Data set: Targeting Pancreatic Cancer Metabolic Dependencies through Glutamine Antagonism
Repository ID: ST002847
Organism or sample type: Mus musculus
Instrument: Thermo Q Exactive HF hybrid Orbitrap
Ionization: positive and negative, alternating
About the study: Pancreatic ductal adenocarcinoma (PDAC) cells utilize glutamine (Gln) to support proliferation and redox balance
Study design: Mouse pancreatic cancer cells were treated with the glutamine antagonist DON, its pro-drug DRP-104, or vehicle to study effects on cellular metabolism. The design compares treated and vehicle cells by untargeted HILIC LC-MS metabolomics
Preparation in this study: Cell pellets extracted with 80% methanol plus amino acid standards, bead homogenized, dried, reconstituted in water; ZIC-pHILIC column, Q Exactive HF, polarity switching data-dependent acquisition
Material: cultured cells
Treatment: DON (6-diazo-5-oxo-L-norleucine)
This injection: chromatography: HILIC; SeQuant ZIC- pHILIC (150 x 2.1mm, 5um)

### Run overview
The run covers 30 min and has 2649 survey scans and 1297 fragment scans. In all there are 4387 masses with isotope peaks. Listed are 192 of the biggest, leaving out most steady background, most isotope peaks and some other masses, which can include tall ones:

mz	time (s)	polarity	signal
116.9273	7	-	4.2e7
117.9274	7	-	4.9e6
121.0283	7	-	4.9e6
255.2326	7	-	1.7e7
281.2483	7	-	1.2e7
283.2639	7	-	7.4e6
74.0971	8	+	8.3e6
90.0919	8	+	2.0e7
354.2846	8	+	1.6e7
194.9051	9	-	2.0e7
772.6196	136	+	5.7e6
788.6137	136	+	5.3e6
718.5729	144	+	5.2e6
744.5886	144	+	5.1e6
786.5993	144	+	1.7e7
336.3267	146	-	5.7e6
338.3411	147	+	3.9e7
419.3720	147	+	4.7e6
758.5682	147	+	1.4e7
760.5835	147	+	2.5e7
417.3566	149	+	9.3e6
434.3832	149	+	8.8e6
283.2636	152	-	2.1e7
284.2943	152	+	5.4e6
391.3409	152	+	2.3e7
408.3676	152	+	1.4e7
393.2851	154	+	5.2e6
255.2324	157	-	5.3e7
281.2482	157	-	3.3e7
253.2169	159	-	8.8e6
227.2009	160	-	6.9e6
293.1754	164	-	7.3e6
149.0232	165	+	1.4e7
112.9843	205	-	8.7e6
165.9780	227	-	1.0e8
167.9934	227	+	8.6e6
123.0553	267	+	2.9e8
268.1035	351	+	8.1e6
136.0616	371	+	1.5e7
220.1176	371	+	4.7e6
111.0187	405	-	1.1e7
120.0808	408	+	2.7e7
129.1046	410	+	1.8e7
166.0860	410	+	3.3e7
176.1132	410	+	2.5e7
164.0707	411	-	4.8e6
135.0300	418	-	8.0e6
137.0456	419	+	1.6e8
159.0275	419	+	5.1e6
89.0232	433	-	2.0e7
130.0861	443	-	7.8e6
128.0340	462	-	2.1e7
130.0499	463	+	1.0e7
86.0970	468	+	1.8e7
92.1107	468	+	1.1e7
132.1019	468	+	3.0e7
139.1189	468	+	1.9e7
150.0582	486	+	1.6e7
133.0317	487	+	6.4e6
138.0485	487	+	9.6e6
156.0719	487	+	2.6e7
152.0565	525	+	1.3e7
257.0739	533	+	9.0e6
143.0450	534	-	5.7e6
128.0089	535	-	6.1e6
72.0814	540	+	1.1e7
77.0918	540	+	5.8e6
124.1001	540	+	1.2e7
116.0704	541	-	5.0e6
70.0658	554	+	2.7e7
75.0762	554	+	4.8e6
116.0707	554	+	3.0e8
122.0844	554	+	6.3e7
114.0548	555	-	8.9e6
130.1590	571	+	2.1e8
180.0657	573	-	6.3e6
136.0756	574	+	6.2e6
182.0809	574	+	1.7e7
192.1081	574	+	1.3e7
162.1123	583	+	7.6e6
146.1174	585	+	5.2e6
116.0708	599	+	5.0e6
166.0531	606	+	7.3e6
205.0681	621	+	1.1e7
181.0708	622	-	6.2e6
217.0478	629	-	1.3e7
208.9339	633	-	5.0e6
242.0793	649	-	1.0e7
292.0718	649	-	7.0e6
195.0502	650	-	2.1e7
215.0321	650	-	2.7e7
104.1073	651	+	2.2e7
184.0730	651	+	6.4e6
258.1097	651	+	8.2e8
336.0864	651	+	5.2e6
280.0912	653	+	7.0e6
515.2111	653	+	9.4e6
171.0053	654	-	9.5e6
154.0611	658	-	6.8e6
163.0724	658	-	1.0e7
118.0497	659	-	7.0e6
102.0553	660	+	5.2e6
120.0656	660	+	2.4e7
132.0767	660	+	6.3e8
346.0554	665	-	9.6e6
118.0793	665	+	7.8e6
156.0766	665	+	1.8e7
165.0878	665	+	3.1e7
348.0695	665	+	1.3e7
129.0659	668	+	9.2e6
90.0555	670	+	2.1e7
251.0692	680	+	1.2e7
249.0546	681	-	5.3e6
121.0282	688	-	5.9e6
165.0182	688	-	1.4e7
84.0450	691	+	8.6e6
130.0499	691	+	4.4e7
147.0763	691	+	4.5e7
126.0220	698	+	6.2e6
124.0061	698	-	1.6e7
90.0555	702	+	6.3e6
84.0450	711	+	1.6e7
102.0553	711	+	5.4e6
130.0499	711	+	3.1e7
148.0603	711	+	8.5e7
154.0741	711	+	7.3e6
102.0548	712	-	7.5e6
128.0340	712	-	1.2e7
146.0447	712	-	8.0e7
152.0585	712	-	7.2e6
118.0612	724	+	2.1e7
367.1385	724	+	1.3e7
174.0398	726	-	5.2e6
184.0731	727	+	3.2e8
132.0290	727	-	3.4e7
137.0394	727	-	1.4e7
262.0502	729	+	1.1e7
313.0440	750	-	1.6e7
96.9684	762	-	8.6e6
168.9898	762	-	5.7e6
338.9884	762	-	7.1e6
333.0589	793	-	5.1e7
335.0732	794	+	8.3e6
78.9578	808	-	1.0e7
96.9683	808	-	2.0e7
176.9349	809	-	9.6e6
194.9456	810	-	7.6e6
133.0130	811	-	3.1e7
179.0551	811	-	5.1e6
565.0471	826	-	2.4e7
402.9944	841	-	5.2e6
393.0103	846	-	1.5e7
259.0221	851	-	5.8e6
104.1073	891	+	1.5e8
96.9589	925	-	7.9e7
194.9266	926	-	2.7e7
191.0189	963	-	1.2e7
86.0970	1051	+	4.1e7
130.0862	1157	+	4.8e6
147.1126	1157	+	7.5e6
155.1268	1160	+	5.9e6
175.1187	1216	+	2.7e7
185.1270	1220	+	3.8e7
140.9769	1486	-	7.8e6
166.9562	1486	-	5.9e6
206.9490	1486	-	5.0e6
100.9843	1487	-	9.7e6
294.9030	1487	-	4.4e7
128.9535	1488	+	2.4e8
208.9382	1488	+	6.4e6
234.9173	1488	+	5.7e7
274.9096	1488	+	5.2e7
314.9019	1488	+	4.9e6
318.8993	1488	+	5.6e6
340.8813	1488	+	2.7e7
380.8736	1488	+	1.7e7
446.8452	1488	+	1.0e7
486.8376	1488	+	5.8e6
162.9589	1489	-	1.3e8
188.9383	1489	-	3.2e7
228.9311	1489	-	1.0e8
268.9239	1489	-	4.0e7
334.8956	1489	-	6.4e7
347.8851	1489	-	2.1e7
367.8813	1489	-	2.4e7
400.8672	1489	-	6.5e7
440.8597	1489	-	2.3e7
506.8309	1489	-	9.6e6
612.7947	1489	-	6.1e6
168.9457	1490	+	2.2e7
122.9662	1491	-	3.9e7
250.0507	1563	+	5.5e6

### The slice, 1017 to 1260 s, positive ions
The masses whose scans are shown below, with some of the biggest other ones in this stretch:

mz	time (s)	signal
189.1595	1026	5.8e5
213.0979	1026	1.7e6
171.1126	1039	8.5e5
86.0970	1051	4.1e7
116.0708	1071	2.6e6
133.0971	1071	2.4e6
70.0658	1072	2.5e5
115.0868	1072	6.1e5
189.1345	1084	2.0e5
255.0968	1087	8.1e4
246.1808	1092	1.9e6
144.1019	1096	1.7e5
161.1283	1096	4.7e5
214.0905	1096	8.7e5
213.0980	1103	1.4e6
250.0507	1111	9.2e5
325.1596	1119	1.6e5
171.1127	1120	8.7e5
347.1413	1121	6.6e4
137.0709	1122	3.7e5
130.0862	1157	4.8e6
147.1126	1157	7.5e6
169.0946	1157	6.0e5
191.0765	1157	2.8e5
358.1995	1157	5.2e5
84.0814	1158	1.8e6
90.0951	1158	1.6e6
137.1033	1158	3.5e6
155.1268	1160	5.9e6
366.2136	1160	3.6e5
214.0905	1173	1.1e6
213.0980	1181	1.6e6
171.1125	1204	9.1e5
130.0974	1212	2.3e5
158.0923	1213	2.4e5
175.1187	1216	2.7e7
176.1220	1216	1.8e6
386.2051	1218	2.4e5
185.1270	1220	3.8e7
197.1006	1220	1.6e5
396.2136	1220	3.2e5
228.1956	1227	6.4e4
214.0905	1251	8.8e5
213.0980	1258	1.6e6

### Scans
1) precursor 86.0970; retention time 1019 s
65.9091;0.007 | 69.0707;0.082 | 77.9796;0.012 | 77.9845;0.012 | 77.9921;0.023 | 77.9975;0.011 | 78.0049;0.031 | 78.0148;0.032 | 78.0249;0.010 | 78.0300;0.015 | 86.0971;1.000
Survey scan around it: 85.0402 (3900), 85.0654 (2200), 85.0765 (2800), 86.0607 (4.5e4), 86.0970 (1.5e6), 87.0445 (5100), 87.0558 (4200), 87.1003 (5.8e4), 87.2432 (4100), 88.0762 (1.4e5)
Ion formula probably C5H12N+.

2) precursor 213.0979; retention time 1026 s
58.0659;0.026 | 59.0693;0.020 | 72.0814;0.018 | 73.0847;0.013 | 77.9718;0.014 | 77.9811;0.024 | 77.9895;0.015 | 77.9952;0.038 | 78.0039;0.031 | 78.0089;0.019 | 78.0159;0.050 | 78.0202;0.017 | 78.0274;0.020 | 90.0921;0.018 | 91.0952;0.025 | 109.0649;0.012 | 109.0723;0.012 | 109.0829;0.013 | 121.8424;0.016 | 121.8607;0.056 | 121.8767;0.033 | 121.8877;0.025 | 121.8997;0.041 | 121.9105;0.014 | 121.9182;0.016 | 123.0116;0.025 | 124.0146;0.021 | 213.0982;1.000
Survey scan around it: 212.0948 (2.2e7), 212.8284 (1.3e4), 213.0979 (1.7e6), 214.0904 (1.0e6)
Composition C7H18NO4S+; not identified further. The selected precursor is its M+1 isotope peak.

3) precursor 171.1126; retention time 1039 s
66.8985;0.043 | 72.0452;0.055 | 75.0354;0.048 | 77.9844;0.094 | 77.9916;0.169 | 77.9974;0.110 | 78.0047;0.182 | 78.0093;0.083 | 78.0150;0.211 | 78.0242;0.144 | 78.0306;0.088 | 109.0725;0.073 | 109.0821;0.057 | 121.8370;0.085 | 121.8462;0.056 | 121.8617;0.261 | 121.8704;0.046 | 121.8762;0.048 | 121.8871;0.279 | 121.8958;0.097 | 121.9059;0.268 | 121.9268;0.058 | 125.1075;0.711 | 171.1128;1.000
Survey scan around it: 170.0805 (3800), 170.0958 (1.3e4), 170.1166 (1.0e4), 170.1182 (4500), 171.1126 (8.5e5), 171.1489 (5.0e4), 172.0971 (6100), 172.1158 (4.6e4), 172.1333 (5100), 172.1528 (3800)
Composition C8H15N2O2+; not identified further.

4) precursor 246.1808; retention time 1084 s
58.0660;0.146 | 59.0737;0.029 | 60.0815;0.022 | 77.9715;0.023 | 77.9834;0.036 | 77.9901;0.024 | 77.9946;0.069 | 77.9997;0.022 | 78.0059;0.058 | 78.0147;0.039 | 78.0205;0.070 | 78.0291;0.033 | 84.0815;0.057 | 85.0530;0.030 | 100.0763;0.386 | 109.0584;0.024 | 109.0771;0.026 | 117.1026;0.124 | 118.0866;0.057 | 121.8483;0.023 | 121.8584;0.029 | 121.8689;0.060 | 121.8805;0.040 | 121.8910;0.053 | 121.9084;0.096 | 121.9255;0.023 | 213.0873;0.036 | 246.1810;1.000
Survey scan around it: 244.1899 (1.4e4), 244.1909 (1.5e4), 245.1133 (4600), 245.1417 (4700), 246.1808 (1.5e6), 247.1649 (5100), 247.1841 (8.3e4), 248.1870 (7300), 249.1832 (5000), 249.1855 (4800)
Ion formula probably C11H24N3O3+. This spectrum alone may not be enough to confirm it. Estimated probability 0.75.
Chance of each structure for C11H24N3O3 [M]+: C[N+](C)(C)CC(=O)NCCCCC(N)C(=O)O, p=0.18; C[N+](C)(C)CC(=O)NC(CCCCN)C(=O)O (in silico), p=0.04; something else, p=0.78
Peak assignments: 246.1810 C11H24N3O3+ (precursor); 118.0866 C5H12NO2+; 117.1026 C5H13N2O+; 109.0771 C6H9N2+; 100.0763 C5H10NO+; 84.0815 C5H10N+; 60.0815 C3H10N+; 58.0660 C3H8N+

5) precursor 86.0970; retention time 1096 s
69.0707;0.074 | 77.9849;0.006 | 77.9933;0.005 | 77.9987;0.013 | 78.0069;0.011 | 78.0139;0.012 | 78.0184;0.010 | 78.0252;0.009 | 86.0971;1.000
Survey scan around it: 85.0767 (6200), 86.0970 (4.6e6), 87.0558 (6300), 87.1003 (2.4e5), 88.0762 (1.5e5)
Ion formula probably C5H12N+. Estimated probability 0.77.
Peak assignments: 86.0971 C5H12N+ (precursor); 69.0707 C5H9+ (loss of NH3)

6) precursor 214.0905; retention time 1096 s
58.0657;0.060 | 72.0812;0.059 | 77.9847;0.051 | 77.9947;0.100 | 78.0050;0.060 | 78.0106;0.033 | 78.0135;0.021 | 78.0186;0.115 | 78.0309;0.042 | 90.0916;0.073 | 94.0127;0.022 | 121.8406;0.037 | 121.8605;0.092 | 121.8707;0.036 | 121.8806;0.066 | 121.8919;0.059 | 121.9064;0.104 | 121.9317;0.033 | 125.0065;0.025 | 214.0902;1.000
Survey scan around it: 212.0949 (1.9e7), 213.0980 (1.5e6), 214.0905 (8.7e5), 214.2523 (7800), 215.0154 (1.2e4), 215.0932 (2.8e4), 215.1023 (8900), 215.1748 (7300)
Unassigned.

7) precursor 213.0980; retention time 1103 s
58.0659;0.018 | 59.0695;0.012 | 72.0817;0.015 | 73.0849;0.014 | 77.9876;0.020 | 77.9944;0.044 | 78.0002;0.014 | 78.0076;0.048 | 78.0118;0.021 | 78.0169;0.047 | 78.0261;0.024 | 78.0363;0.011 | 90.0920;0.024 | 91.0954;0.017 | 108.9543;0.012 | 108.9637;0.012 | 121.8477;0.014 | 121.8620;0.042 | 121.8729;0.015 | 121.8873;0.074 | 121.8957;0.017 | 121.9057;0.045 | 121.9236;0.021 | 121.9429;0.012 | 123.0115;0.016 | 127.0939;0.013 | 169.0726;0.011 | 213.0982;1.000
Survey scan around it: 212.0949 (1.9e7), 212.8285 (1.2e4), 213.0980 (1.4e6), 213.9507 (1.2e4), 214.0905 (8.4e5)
Ion formula probably C7H18NO4S+. The selected precursor is its M+1 isotope peak.

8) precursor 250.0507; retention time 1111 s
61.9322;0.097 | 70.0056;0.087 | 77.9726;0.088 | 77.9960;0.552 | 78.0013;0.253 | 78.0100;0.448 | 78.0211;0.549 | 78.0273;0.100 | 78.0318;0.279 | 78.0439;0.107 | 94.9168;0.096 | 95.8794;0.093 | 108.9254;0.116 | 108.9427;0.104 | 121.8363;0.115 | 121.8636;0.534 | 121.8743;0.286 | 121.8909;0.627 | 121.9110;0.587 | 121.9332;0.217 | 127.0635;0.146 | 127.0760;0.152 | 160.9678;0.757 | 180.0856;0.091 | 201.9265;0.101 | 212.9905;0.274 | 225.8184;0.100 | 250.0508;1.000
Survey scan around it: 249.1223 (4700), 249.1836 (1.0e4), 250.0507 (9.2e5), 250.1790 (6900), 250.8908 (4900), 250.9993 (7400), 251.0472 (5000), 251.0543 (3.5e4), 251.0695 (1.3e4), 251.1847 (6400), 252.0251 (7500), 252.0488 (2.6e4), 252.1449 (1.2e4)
Reads as inorganic or metal-containing ion. This scan alone may not settle the call. Estimated probability 0.78.

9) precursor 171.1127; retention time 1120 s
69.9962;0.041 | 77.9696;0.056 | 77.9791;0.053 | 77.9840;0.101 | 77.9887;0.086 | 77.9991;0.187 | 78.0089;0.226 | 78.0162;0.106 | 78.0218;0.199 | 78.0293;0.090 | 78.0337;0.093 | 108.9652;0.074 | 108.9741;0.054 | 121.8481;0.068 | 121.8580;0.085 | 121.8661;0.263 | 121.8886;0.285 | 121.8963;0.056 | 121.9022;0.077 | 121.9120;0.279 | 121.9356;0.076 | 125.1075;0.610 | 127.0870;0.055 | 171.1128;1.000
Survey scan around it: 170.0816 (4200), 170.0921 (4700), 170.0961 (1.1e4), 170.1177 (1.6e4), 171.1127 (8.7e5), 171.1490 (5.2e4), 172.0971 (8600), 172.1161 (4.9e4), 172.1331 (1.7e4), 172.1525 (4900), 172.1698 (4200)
Ion C8H15N2O2+, likely [M+H]+ of C8H14N2O2; structure open.

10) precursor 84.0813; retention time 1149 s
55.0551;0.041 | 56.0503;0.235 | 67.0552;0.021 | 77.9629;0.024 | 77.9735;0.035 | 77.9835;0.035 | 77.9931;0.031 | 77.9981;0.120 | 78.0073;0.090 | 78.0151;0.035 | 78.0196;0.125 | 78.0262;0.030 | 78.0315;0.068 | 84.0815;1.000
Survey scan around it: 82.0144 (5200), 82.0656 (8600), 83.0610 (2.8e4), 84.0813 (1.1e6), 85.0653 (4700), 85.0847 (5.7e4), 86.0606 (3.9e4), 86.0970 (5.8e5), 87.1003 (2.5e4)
Ion C5H10N+, likely [M+H]+ of C5H9N; structure open.

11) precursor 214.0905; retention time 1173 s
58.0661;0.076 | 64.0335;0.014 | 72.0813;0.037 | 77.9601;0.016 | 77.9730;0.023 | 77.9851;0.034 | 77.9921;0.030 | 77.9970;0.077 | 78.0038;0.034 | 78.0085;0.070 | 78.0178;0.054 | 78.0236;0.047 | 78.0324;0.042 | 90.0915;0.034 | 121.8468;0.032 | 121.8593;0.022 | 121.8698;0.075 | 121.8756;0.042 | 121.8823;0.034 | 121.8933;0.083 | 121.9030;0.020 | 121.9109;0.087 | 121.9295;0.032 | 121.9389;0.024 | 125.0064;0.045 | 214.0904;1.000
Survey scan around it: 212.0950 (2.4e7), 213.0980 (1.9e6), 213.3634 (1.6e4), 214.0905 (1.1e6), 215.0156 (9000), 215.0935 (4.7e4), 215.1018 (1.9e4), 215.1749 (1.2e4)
Not annotated.

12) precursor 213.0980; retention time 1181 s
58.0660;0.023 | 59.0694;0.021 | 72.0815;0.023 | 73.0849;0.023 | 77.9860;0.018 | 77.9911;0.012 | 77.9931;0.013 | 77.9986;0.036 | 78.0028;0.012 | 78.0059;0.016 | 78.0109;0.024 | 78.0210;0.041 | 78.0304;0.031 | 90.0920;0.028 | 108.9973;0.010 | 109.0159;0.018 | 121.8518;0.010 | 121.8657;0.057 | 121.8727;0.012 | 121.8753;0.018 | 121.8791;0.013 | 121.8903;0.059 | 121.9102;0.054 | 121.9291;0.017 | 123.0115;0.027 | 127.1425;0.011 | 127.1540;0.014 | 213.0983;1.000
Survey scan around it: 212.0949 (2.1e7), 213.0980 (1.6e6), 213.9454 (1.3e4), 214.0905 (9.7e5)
Composition C7H18NO4S+; not identified further. The selected precursor is its M+1 isotope peak.

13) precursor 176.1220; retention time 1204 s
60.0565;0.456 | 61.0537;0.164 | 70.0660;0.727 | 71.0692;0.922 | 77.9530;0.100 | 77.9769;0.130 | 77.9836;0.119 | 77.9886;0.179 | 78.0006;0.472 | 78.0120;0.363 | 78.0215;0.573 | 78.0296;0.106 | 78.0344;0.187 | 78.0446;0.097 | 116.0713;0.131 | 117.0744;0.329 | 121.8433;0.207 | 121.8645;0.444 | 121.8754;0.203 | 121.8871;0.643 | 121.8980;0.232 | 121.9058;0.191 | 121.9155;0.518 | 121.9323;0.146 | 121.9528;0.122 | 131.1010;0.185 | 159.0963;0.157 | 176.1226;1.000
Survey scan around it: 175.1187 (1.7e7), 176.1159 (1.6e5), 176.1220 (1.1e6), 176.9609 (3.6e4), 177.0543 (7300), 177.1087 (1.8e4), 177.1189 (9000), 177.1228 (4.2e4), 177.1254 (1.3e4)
Losses from the precursor: NH3 to 159.0963, CH3NO to 131.1010.

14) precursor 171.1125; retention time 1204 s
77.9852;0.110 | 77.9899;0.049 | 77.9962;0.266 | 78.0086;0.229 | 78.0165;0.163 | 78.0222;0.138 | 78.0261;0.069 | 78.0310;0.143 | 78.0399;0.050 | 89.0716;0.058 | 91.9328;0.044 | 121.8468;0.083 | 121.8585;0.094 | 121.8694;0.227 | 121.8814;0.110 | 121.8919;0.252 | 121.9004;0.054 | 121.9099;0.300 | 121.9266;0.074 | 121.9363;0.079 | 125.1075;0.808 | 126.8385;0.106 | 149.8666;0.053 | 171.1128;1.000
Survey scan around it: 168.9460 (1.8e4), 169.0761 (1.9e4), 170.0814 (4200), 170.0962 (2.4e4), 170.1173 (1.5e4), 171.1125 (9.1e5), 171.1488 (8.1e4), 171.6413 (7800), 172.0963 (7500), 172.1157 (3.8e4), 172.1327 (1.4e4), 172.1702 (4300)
Ion C8H15N2O2+, likely [M+H]+ of C8H14N2O2; structure open.

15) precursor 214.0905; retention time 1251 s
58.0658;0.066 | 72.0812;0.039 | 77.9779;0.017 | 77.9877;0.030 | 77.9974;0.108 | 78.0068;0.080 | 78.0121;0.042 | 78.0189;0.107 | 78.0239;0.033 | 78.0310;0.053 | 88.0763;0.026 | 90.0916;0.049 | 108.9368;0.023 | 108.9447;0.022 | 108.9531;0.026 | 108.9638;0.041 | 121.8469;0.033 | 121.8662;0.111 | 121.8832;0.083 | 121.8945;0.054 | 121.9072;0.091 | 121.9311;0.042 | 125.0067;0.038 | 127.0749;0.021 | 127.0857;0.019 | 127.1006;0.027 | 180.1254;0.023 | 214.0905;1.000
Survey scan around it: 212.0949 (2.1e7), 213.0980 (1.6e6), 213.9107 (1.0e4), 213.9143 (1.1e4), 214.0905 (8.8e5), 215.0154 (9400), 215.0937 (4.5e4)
Not annotated.

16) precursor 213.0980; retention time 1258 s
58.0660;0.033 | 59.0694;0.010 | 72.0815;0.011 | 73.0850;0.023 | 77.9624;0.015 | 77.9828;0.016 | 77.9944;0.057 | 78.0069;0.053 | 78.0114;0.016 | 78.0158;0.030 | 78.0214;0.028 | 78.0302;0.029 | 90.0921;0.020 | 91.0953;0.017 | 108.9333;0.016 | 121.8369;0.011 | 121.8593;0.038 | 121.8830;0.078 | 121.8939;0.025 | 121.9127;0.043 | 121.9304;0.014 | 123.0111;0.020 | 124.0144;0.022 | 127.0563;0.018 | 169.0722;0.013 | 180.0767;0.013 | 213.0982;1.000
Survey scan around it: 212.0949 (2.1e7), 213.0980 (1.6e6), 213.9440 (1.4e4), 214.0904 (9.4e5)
Composition C7H18NO4S+; not identified further. The selected precursor is its M+1 isotope peak.

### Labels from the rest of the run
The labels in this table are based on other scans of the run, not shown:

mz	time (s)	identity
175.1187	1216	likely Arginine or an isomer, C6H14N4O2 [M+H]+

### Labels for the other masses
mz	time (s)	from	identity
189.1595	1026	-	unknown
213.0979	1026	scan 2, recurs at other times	perhaps an isotope peak of C7H18NO4S+ (perhaps background, or a peak's tail)
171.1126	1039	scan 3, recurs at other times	probably C8H15N2O2+ (perhaps background, or a peak's tail)
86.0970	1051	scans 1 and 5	tentatively C5H12N+
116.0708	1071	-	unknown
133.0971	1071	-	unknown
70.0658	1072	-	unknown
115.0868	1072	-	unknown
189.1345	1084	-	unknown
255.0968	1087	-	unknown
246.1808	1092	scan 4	tentatively C11H24N3O3+
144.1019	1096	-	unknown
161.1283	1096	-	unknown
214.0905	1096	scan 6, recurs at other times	unknown (perhaps background, or a peak's tail)
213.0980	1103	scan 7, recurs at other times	perhaps an isotope peak of C7H18NO4S+ (perhaps background, or a peak's tail)
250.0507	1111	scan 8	probably an inorganic or metal-containing ion
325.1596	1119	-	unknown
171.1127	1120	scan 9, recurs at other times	probably C8H14N2O2 [M+H]+ (perhaps background, or a peak's tail)
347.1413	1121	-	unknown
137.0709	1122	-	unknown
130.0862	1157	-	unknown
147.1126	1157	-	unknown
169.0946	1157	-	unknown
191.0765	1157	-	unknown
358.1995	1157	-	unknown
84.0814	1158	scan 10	probably C5H9N [M+H]+
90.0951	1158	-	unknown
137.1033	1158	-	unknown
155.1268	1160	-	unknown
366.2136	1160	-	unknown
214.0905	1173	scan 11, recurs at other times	unknown (perhaps background, or a peak's tail)
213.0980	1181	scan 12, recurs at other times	perhaps an isotope peak of C7H18NO4S+ (perhaps background, or a peak's tail)
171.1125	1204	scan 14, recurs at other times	probably C8H14N2O2 [M+H]+ (perhaps background, or a peak's tail)
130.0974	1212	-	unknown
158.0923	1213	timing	probably [M+H-NH3]+ of the molecule that gives 175.1187 (likely Arginine or an isomer)
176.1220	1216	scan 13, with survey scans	probably an isotope peak of 175.1187
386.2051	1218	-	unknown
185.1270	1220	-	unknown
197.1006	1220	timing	probably [M+Na]+ of the molecule that gives 175.1187 (likely Arginine or an isomer)
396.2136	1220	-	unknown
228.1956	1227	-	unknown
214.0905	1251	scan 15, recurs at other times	unknown (perhaps background, or a peak's tail)
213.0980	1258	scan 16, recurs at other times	perhaps an isotope peak of C7H18NO4S+ (perhaps background, or a peak's tail)

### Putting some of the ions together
- At 1216 s, 3 masses probably come from one molecule, likely Arginine or an isomer (C6H14N4O2): 175.1187 [M+H]+, 197.1006 [M+Na]+ and 158.0923 [M+H-NH3]+.